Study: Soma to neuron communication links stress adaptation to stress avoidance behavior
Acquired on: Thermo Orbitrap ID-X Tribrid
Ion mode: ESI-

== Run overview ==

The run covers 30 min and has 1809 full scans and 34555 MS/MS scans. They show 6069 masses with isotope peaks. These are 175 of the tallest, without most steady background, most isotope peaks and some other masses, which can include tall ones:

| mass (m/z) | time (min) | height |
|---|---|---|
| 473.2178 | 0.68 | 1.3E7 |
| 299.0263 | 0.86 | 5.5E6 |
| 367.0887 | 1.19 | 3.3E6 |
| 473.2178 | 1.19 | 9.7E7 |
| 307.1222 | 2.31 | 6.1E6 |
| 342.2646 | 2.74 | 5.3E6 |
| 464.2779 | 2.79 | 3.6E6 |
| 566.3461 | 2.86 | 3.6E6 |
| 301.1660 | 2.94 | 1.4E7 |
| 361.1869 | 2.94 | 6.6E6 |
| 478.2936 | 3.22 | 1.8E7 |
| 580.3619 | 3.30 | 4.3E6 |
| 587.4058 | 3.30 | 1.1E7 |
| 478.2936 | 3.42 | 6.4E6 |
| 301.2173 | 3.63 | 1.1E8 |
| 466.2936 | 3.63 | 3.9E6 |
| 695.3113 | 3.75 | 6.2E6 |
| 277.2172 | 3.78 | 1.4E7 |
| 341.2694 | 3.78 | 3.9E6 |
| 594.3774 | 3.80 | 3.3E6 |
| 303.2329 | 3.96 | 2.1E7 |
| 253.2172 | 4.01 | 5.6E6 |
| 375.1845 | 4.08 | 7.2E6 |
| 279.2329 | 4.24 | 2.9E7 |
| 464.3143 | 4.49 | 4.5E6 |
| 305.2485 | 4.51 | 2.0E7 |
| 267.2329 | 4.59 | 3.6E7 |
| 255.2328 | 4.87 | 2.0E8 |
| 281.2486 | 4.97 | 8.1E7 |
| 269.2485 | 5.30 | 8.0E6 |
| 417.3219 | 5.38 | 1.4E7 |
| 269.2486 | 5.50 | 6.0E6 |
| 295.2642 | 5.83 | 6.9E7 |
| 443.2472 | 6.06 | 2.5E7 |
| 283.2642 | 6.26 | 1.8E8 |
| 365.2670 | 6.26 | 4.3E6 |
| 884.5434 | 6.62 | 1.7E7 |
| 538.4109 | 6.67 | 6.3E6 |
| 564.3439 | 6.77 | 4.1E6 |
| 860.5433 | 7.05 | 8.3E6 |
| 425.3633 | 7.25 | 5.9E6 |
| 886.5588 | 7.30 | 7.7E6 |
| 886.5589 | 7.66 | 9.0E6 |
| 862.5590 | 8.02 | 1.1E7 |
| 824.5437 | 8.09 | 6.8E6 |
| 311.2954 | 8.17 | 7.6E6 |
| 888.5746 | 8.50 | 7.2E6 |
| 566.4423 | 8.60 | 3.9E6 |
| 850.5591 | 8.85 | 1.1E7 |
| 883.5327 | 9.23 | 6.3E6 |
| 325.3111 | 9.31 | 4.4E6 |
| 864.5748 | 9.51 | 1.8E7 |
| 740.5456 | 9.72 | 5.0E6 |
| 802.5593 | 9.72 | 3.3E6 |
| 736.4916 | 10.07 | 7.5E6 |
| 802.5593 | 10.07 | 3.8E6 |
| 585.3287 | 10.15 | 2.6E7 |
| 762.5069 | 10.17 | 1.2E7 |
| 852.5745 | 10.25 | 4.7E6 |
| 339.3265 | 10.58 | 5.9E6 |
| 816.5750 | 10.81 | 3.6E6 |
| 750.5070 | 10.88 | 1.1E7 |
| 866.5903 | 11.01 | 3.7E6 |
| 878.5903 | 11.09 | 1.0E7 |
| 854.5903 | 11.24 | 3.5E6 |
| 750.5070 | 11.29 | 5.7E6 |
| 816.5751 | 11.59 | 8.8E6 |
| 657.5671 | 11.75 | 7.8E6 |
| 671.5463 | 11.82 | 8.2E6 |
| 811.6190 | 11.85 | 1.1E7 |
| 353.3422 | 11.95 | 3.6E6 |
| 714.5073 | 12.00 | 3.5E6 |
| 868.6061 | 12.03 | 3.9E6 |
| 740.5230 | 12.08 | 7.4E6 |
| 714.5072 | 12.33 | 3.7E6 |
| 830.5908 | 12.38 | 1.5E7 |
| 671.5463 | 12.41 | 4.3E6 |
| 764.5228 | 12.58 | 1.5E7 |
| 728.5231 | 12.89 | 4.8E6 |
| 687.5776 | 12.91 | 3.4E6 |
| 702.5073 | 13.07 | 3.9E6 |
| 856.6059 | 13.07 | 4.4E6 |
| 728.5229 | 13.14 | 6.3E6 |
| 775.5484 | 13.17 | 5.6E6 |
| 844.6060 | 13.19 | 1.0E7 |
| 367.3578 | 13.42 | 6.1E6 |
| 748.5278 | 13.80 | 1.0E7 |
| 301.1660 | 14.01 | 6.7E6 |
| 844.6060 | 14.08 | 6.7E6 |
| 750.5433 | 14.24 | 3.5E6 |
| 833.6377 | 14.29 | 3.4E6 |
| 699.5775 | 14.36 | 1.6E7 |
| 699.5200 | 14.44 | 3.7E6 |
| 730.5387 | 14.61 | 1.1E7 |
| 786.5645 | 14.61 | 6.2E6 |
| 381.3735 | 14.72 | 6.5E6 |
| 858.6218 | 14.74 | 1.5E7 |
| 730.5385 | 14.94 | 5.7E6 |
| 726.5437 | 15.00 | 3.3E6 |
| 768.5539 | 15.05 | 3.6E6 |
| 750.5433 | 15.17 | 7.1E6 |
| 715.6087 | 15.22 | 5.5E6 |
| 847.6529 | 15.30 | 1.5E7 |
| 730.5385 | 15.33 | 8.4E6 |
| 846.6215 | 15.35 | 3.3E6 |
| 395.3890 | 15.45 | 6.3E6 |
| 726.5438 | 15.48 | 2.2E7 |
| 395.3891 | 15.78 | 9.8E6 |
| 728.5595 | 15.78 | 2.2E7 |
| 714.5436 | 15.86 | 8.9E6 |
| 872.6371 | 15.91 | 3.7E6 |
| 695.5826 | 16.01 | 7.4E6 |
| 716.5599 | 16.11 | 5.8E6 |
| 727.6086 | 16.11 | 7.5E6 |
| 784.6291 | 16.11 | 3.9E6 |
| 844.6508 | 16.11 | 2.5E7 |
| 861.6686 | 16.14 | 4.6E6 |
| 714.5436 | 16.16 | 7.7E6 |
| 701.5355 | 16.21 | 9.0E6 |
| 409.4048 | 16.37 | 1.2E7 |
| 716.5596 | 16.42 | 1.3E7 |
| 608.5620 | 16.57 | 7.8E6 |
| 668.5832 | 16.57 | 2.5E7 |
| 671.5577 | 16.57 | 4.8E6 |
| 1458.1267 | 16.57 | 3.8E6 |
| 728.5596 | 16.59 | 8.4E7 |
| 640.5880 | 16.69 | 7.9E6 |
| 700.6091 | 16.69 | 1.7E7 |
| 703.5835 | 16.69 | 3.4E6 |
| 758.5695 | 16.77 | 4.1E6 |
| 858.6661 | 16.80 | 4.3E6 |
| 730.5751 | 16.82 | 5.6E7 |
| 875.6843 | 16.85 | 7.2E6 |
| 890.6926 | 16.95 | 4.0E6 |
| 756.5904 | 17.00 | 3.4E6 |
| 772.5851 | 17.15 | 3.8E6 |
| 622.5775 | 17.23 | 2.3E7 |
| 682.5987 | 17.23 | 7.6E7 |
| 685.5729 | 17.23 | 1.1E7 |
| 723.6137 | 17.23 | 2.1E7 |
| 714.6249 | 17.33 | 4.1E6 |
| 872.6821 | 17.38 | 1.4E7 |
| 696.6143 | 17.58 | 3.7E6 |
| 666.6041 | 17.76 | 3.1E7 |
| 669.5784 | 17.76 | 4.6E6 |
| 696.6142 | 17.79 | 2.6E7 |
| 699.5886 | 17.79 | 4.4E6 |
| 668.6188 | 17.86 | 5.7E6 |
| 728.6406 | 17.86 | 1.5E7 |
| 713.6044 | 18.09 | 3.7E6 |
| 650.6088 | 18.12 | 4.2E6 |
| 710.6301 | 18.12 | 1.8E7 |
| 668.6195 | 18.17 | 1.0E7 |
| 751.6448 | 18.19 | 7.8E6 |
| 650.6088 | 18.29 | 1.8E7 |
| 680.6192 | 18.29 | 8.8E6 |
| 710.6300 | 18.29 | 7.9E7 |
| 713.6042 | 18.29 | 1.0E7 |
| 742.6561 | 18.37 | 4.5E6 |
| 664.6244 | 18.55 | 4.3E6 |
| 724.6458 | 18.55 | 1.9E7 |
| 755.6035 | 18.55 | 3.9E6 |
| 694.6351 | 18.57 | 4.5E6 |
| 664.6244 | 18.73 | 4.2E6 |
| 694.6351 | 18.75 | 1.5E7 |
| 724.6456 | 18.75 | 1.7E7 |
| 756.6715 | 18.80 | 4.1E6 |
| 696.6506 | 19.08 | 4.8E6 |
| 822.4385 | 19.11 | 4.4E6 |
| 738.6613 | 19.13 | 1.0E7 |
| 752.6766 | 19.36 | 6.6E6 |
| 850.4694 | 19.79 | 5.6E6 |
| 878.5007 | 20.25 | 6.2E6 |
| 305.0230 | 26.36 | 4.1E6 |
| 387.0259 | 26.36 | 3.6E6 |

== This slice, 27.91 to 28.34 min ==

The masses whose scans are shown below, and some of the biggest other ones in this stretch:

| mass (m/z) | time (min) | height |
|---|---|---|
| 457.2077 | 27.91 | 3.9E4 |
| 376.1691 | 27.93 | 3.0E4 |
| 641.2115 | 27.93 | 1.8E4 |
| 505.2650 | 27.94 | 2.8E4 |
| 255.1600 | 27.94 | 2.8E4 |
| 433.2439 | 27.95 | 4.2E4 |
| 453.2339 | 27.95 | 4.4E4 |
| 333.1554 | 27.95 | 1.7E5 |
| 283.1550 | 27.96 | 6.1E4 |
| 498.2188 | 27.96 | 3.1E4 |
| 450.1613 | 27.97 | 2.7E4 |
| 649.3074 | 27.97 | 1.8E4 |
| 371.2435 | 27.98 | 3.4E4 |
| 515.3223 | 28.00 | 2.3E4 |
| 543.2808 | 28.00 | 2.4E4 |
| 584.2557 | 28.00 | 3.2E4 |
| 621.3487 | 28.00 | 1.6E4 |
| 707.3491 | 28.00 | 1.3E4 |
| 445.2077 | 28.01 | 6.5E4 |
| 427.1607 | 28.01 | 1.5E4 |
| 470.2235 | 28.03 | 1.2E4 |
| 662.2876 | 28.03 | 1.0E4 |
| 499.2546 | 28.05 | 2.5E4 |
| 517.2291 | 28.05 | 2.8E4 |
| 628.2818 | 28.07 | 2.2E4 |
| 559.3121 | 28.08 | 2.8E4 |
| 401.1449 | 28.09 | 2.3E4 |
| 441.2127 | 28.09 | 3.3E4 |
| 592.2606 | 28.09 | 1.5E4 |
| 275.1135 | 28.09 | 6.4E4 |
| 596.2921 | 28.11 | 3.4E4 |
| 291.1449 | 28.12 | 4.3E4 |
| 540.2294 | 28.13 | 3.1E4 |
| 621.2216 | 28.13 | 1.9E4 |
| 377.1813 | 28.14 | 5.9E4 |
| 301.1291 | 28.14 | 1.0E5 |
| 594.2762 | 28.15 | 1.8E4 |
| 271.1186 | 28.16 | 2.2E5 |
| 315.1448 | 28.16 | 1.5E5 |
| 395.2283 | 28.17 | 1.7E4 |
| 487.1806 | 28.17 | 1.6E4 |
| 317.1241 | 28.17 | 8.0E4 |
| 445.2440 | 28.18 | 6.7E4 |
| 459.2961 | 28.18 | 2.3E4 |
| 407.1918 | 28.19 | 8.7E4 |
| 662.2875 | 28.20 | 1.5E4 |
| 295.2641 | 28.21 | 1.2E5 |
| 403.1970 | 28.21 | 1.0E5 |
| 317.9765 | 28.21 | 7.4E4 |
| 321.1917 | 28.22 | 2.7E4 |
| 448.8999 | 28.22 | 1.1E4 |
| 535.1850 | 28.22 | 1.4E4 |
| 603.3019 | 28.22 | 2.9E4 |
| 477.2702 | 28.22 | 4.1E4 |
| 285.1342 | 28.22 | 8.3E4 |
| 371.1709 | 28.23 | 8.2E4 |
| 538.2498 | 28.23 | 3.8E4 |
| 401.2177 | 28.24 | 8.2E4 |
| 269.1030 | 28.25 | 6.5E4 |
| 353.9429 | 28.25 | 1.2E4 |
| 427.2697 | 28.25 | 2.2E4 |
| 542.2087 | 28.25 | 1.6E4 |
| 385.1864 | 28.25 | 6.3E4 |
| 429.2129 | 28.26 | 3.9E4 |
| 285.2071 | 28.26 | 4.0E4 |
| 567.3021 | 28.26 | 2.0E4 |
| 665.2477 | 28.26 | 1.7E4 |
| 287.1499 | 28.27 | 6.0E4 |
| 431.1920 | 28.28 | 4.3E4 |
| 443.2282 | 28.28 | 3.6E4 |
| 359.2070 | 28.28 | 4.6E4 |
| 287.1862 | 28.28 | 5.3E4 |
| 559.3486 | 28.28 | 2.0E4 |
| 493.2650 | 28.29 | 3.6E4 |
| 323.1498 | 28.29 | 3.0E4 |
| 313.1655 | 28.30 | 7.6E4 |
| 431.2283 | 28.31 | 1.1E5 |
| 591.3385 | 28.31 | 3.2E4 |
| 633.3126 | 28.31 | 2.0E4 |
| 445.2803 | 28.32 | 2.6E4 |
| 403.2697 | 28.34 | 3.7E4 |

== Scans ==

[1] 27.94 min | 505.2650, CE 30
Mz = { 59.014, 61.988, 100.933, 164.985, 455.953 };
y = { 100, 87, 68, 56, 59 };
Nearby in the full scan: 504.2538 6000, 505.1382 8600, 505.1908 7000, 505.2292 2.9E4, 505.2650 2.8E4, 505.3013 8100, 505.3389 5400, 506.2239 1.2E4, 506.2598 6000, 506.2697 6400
Tentative composition C24H41O11-. Another ion of the same compound would help confirm this. Some main peaks are unassigned, so the spectrum may be mixed. The spectrum may be mixed.

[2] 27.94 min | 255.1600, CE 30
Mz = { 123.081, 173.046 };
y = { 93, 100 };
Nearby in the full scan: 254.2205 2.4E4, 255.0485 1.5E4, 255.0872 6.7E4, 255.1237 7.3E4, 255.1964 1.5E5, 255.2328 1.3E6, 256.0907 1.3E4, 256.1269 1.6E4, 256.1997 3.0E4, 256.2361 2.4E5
Tentative composition C14H23O4-. Another ion of the same compound would help confirm this. The spectrum may be mixed.

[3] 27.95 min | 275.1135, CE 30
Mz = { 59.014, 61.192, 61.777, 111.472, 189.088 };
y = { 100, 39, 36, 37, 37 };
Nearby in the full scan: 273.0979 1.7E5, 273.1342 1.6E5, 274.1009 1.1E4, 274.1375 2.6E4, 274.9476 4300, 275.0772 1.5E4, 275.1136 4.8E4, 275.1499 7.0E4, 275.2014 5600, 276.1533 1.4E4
Composition C12H19O7-; not identified further. This scan alone may not settle the call. The spectrum may be mixed.

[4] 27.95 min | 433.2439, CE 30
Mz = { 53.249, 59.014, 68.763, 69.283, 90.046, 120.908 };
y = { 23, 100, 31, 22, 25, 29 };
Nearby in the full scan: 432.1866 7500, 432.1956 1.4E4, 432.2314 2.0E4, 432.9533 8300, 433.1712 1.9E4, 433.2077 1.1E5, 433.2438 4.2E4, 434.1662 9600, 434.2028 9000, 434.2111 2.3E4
Tentative composition C21H37O9-. This scan alone may not settle the call. The spectrum may be mixed.

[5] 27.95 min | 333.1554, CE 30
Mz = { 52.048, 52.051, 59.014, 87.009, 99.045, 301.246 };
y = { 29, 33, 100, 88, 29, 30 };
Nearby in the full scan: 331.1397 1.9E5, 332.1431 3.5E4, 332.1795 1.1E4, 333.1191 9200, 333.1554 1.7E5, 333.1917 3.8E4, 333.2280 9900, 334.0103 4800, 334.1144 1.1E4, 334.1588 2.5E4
Tentative composition C15H25O8-.
Peak assignments: 99.045 = C5H7O2- | 87.009 = C3H3O3- | 59.014 = C2H3O2-

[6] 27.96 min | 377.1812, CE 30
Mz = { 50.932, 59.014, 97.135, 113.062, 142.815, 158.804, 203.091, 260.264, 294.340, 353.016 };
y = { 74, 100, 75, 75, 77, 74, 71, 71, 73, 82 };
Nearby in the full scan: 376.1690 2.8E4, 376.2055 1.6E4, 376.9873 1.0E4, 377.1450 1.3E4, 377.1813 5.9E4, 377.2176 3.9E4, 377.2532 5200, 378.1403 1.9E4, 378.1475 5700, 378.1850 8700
Tentative composition C17H29O9-. Some main peaks are unassigned, so the spectrum may be mixed. The spectrum may be mixed.

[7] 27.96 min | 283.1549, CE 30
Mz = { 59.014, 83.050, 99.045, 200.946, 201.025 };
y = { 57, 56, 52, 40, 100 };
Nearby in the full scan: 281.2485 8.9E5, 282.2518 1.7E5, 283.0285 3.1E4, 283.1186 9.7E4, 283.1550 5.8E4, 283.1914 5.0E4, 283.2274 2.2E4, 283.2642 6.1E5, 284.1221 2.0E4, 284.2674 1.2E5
Tentative composition C15H23O5-. The spectrum may be mixed.
Peak assignments: 99.045 = C5H7O2- | 83.050 = C5H7O- | 59.014 = C2H3O2-

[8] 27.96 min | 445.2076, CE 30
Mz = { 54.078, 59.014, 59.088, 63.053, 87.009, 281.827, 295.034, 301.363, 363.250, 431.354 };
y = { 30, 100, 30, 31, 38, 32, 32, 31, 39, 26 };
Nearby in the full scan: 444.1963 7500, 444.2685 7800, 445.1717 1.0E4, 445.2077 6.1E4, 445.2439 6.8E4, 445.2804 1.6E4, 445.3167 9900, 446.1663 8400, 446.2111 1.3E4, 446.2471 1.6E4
Tentative composition C21H33O10-. This scan alone may not settle the call. Some main peaks are unassigned, so the spectrum may be mixed. The spectrum may be mixed.

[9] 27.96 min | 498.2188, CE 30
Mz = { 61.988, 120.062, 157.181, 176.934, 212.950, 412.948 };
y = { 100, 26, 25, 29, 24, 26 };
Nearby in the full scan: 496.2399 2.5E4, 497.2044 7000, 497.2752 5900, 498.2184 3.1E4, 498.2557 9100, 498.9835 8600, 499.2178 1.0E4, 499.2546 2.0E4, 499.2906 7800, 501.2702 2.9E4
Candidate ion formulas, none certain: C20H36NO13-, score 0.27.

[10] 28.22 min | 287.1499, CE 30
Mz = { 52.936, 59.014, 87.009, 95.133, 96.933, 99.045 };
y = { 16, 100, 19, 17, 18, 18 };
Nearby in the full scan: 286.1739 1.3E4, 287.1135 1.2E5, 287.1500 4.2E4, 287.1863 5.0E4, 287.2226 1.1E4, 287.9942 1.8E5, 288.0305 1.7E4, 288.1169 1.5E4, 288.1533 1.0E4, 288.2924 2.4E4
Composition C14H23O6-; not identified further.
Peak assignments: 99.045 = C5H7O2- | 87.009 = C3H3O3- | 59.014 = C2H3O2-

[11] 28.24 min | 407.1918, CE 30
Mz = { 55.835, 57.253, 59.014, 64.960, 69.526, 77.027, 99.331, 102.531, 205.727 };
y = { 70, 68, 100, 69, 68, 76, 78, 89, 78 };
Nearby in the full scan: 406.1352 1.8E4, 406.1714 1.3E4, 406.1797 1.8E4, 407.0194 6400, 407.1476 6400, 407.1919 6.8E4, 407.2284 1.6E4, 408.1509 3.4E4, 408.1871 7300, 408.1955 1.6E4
Tentative composition C18H31O10-. Some main peaks are unassigned, so the spectrum may be mixed.

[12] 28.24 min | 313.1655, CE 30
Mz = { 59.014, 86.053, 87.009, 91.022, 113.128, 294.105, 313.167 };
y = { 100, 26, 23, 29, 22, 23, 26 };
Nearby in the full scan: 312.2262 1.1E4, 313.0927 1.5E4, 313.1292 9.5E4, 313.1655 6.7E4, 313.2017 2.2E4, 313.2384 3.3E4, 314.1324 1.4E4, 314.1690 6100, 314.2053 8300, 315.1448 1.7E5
Composition C16H25O6-; not identified further. This scan alone may not settle the call. The spectrum may be mixed.
Peak assignments: 313.167 = precursor | 87.009 = C3H3O3- | 59.014 = C2H3O2-

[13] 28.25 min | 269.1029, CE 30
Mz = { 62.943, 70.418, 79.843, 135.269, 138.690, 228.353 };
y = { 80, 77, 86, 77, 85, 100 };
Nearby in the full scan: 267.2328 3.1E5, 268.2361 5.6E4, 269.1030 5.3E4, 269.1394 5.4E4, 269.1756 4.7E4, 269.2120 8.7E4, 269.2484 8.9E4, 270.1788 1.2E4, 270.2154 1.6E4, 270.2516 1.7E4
Tentative composition C13H17O6-. This scan alone may not settle the call. The spectrum may be mixed.

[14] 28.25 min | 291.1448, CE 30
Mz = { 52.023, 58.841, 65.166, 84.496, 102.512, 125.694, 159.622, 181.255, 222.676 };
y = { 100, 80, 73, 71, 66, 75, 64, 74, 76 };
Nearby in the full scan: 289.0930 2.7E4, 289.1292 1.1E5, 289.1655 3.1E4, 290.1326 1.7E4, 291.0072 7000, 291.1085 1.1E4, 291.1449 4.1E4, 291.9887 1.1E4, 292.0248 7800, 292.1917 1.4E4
Composition C13H23O7-; not identified further. Another ion of the same compound would help confirm this. Some main peaks are unassigned, so the spectrum may be mixed.

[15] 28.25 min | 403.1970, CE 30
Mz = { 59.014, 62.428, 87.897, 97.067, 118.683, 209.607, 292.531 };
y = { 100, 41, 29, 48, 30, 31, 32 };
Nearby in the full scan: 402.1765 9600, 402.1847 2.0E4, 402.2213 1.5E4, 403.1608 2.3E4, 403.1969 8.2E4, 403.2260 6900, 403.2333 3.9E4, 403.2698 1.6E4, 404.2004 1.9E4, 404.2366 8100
Tentative composition C19H31O9-. Some main peaks are unassigned, so the spectrum may be mixed. The spectrum may be mixed.

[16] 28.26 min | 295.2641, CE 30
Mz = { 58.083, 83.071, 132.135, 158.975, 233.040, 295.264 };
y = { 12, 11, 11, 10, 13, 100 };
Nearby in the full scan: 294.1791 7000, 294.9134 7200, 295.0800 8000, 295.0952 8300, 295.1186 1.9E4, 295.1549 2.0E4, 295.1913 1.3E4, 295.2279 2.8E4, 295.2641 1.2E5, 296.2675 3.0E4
Tentative composition C19H35O2-. This scan alone may not settle the call.

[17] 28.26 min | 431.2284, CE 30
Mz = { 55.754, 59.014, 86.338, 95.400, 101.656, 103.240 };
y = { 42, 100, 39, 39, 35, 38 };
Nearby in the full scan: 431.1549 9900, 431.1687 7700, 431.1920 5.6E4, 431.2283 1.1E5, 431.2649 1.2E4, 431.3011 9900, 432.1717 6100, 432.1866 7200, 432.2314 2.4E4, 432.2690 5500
Tentative composition C21H35O9-. This scan alone may not settle the call. Some main peaks are unassigned, so the spectrum may be mixed.

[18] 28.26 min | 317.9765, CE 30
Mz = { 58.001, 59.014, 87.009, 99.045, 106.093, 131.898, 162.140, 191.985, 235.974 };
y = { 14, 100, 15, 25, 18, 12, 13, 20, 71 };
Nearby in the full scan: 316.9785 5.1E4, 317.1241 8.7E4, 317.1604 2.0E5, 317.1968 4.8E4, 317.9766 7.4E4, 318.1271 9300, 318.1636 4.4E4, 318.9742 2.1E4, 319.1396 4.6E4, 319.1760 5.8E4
No annotation. The spectrum may be mixed.

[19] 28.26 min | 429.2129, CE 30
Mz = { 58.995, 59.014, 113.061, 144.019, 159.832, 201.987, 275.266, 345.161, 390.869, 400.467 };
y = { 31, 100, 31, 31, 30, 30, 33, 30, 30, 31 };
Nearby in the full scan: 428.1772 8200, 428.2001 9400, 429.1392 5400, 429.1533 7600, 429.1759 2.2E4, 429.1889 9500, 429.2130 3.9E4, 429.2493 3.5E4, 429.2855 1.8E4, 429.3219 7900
Tentative composition C21H33O9-. This scan alone may not settle the call. Some main peaks are unassigned, so the spectrum may be mixed. The spectrum may be mixed.

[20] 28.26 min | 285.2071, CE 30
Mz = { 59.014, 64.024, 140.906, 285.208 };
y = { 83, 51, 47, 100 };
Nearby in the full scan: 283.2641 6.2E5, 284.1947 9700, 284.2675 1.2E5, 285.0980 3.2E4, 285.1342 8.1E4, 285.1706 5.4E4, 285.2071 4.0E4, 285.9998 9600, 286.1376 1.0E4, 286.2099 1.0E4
Tentative composition C16H29O4-. The spectrum may be mixed.

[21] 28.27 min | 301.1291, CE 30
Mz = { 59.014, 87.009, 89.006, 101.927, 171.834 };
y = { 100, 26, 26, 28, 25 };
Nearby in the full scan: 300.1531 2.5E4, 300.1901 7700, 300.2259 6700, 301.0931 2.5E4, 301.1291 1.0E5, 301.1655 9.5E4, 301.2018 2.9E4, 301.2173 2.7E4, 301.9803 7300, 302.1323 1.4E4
Tentative composition C14H21O7-. The spectrum may be mixed.
Peak assignments: 87.009 = C3H3O3- | 59.014 = C2H3O2-

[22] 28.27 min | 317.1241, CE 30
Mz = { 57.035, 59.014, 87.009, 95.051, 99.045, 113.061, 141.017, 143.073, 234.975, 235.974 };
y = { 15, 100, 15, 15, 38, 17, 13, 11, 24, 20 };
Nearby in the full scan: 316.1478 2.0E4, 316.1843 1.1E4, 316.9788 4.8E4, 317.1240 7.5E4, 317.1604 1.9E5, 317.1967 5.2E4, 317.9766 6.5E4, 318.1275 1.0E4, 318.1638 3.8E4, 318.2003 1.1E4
Tentative composition C14H21O8-. The call may need more than this one scan. The spectrum may be mixed.
Peak assignments: 113.061 = C6H9O2- | 99.045 = C5H7O2- | 95.051 = C6H7O- | 87.009 = C3H3O3- | 59.014 = C2H3O2- | 57.035 = C3H5O-

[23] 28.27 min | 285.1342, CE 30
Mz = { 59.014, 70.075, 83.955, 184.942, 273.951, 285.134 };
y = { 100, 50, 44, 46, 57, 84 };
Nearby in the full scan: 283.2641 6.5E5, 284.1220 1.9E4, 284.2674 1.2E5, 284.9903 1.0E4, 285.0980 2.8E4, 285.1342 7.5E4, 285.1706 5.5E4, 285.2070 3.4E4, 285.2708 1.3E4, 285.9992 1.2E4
Composition C14H21O6-; not identified further. This scan alone may not settle the call. The spectrum may be mixed.

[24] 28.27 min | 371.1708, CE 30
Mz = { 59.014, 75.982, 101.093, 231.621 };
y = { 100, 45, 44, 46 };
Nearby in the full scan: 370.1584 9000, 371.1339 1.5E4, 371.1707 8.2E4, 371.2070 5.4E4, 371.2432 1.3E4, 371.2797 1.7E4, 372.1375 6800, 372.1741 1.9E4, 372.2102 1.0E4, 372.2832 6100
Tentative composition C18H27O8-. Some main peaks are unassigned, so the spectrum may be mixed. The spectrum may be mixed.

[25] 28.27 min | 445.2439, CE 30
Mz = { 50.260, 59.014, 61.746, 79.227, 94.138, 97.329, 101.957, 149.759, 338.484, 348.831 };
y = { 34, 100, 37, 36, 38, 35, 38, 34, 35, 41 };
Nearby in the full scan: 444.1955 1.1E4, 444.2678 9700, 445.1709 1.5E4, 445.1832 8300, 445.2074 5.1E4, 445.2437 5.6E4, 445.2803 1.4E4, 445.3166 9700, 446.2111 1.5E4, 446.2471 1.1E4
Tentative composition C22H37O9-. This scan alone may not settle the call. Some main peaks are unassigned, so the spectrum may be mixed. The spectrum may be mixed.

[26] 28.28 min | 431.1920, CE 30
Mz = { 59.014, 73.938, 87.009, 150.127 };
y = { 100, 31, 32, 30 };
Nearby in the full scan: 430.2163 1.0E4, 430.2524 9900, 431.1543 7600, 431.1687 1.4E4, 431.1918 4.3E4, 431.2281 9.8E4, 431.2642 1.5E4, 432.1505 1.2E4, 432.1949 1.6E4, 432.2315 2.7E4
Tentative composition C20H31O10-. The spectrum may be mixed.
Peak assignments: 87.009 = C3H3O3- | 59.014 = C2H3O2-

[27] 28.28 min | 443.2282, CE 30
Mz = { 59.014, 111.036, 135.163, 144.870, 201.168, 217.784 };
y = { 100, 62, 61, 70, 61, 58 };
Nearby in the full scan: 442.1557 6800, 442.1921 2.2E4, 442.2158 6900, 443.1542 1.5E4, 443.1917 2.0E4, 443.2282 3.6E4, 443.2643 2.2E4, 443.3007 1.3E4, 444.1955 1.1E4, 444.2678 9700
Tentative composition C22H35O9-. Another ion of the same compound would help confirm this. Some main peaks are unassigned, so the spectrum may be mixed. The spectrum may be mixed.

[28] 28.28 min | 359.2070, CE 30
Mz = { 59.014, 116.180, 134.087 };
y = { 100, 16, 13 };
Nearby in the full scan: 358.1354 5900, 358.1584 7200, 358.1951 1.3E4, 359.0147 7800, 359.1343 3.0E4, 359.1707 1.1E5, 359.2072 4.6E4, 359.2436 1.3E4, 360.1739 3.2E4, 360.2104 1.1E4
Composition C18H31O7-; not identified further. This scan alone may not settle the call. The spectrum may be mixed.
Peak assignments: 59.014 = C2H3O2-

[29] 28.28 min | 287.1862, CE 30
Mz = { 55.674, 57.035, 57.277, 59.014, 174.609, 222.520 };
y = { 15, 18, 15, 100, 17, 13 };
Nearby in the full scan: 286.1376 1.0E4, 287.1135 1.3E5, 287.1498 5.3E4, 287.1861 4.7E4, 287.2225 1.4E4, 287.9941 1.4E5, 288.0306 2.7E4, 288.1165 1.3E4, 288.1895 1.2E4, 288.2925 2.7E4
Tentative composition C15H27O5-. The spectrum may be mixed.
Peak assignments: 59.014 = C2H3O2- | 57.035 = C3H5O-

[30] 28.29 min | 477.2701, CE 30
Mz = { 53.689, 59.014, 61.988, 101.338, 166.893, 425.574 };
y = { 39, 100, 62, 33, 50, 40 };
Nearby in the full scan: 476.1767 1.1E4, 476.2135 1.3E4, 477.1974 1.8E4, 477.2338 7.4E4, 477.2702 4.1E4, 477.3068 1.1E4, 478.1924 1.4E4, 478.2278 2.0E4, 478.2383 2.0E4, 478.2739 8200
Tentative composition C23H41O10-. Another ion of the same compound would help confirm this. Some main peaks are unassigned, so the spectrum may be mixed. The spectrum may be mixed.

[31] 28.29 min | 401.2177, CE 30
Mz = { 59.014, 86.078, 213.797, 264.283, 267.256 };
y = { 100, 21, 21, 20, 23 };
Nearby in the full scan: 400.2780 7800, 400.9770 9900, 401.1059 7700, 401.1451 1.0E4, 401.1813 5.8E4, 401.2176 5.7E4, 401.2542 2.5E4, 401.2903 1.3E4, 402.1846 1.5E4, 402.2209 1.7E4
Tentative composition C20H33O8-. The spectrum may be mixed.
Peak assignments: 59.014 = C2H3O2-

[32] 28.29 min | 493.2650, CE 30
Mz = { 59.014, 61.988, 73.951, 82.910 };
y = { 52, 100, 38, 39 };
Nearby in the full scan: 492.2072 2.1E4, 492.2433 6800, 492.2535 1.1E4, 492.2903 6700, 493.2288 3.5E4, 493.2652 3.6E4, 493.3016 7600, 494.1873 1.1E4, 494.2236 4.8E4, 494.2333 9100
Tentative composition C23H41O11-. Another ion of the same compound would help confirm this. Some main peaks are unassigned, so the spectrum may be mixed. The spectrum may be mixed.

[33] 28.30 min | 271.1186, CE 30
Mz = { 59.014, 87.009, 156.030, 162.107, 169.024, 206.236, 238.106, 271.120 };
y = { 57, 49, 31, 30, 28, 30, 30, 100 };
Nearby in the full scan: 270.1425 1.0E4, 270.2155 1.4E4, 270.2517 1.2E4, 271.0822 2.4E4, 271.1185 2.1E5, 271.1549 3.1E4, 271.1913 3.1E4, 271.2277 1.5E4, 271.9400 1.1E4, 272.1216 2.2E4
Tentative composition C13H19O6-. This scan alone may not settle the call.

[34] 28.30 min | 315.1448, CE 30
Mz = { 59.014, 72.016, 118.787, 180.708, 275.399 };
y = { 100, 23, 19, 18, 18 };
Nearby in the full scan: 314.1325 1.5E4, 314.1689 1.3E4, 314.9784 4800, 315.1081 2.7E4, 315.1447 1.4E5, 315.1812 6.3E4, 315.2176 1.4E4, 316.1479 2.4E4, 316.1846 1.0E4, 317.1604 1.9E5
Tentative composition C15H23O7-. This scan alone may not settle the call.
Peak assignments: 59.014 = C2H3O2-

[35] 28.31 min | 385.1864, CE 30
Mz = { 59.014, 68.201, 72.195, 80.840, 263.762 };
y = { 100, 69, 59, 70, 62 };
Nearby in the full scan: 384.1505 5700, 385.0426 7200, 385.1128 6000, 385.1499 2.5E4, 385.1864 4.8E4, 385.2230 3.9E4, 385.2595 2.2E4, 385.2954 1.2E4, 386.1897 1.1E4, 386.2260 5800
Tentative composition C19H29O8-. This scan alone may not settle the call. Some main peaks are unassigned, so the spectrum may be mixed. The spectrum may be mixed.

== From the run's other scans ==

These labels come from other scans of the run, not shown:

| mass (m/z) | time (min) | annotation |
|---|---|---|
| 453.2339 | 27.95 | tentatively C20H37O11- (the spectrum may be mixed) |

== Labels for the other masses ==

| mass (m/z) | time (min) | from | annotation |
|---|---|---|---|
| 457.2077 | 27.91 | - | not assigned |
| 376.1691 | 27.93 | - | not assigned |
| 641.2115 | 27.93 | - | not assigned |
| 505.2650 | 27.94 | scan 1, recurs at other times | tentatively C24H41O11- (the spectrum may be mixed) (perhaps background, or a peak's tail) |
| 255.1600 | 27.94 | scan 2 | tentatively C14H23O4- (the spectrum may be mixed) |
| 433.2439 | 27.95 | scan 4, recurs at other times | tentatively C21H37O9- (the spectrum may be mixed) (perhaps background, or a peak's tail) |
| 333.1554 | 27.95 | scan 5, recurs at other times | tentatively C15H25O8- (perhaps background, or a peak's tail) |
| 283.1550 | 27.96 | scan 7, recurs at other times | tentatively C15H23O5- (the spectrum may be mixed) (perhaps background, or a peak's tail) |
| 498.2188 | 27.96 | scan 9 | not assigned |
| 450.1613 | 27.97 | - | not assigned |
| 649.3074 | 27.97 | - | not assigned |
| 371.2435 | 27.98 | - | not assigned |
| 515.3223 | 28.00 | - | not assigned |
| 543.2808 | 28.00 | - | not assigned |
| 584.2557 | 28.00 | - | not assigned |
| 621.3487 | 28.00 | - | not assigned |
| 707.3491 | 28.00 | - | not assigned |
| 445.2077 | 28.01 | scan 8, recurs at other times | tentatively C21H33O10- (the spectrum may be mixed) (perhaps background, or a peak's tail) |
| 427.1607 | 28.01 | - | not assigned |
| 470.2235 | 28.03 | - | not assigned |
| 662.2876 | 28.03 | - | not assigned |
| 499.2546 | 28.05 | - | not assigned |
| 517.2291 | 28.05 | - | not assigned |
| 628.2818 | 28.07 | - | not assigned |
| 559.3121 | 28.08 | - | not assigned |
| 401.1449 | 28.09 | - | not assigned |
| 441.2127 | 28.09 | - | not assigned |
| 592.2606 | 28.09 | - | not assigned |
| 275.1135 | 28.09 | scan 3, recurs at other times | probably C12H19O7- (the spectrum may be mixed) (perhaps background, or a peak's tail) |
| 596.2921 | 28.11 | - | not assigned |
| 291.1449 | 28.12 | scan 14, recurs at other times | probably C13H23O7- (the spectrum may be mixed) (perhaps background, or a peak's tail) |
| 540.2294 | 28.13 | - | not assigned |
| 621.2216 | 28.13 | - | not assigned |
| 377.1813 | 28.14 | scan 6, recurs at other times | tentatively C17H29O9- (the spectrum may be mixed) (perhaps background, or a peak's tail) |
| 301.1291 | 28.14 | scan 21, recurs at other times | tentatively C14H21O7- (the spectrum may be mixed) (perhaps background, or a peak's tail) |
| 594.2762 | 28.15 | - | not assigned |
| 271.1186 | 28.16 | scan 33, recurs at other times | tentatively C13H19O6- (perhaps background, or a peak's tail) |
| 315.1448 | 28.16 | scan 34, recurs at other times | tentatively C15H23O7- (perhaps background, or a peak's tail) |
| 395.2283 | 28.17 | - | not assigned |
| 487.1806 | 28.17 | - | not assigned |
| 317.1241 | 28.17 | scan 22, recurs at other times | tentatively C14H21O8- (the spectrum may be mixed) (perhaps background, or a peak's tail) |
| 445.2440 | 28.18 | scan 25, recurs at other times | tentatively C22H37O9- (the spectrum may be mixed) (perhaps background, or a peak's tail) |
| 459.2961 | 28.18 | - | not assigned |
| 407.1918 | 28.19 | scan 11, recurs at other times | tentatively C18H31O10- (the spectrum may be mixed) (perhaps background, or a peak's tail) |
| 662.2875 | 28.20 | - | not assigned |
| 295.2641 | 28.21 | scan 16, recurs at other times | tentatively C19H35O2- (perhaps background, or a peak's tail) |
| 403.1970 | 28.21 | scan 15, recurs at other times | tentatively C19H31O9- (the spectrum may be mixed) (perhaps background, or a peak's tail) |
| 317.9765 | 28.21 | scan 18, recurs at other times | not assigned (perhaps background, or a peak's tail) |
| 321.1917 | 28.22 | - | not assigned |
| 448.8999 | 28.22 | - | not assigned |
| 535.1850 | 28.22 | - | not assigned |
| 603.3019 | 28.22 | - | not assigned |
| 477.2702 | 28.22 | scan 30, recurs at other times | tentatively C23H41O10- (the spectrum may be mixed) (perhaps background, or a peak's tail) |
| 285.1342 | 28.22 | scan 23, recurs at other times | probably C14H21O6- (the spectrum may be mixed) (perhaps background, or a peak's tail) |
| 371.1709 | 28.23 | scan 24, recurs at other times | tentatively C18H27O8- (the spectrum may be mixed) (perhaps background, or a peak's tail) |
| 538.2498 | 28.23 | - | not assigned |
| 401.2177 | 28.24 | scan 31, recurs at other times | tentatively C20H33O8- (the spectrum may be mixed) (perhaps background, or a peak's tail) |
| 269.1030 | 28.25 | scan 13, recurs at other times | tentatively C13H17O6- (the spectrum may be mixed) (perhaps background, or a peak's tail) |
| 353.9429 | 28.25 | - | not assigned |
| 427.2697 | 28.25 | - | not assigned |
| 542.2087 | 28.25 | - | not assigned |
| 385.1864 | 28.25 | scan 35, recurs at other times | tentatively C19H29O8- (the spectrum may be mixed) (perhaps background, or a peak's tail) |
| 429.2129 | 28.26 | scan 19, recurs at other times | tentatively C21H33O9- (the spectrum may be mixed) (perhaps background, or a peak's tail) |
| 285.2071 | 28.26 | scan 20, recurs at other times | tentatively C16H29O4- (the spectrum may be mixed) (perhaps background, or a peak's tail) |
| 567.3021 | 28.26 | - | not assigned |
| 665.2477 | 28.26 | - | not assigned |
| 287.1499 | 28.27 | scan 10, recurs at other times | C14H23O6- (perhaps background, or a peak's tail) |
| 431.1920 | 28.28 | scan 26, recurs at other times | tentatively C20H31O10- (the spectrum may be mixed) (perhaps background, or a peak's tail) |
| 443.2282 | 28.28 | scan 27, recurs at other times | tentatively C22H35O9- (the spectrum may be mixed) (perhaps background, or a peak's tail) |
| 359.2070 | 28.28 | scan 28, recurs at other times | probably C18H31O7- (the spectrum may be mixed) (perhaps background, or a peak's tail) |
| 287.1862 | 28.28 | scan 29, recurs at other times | tentatively C15H27O5- (the spectrum may be mixed) (perhaps background, or a peak's tail) |
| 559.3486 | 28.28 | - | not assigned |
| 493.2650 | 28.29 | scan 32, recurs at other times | tentatively C23H41O11- (the spectrum may be mixed) (perhaps background, or a peak's tail) |
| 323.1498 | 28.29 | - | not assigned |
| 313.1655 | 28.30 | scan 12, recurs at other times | probably C16H25O6- (the spectrum may be mixed) (perhaps background, or a peak's tail) |
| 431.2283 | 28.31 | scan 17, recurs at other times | tentatively C21H35O9- (the spectrum may be mixed) (perhaps background, or a peak's tail) |
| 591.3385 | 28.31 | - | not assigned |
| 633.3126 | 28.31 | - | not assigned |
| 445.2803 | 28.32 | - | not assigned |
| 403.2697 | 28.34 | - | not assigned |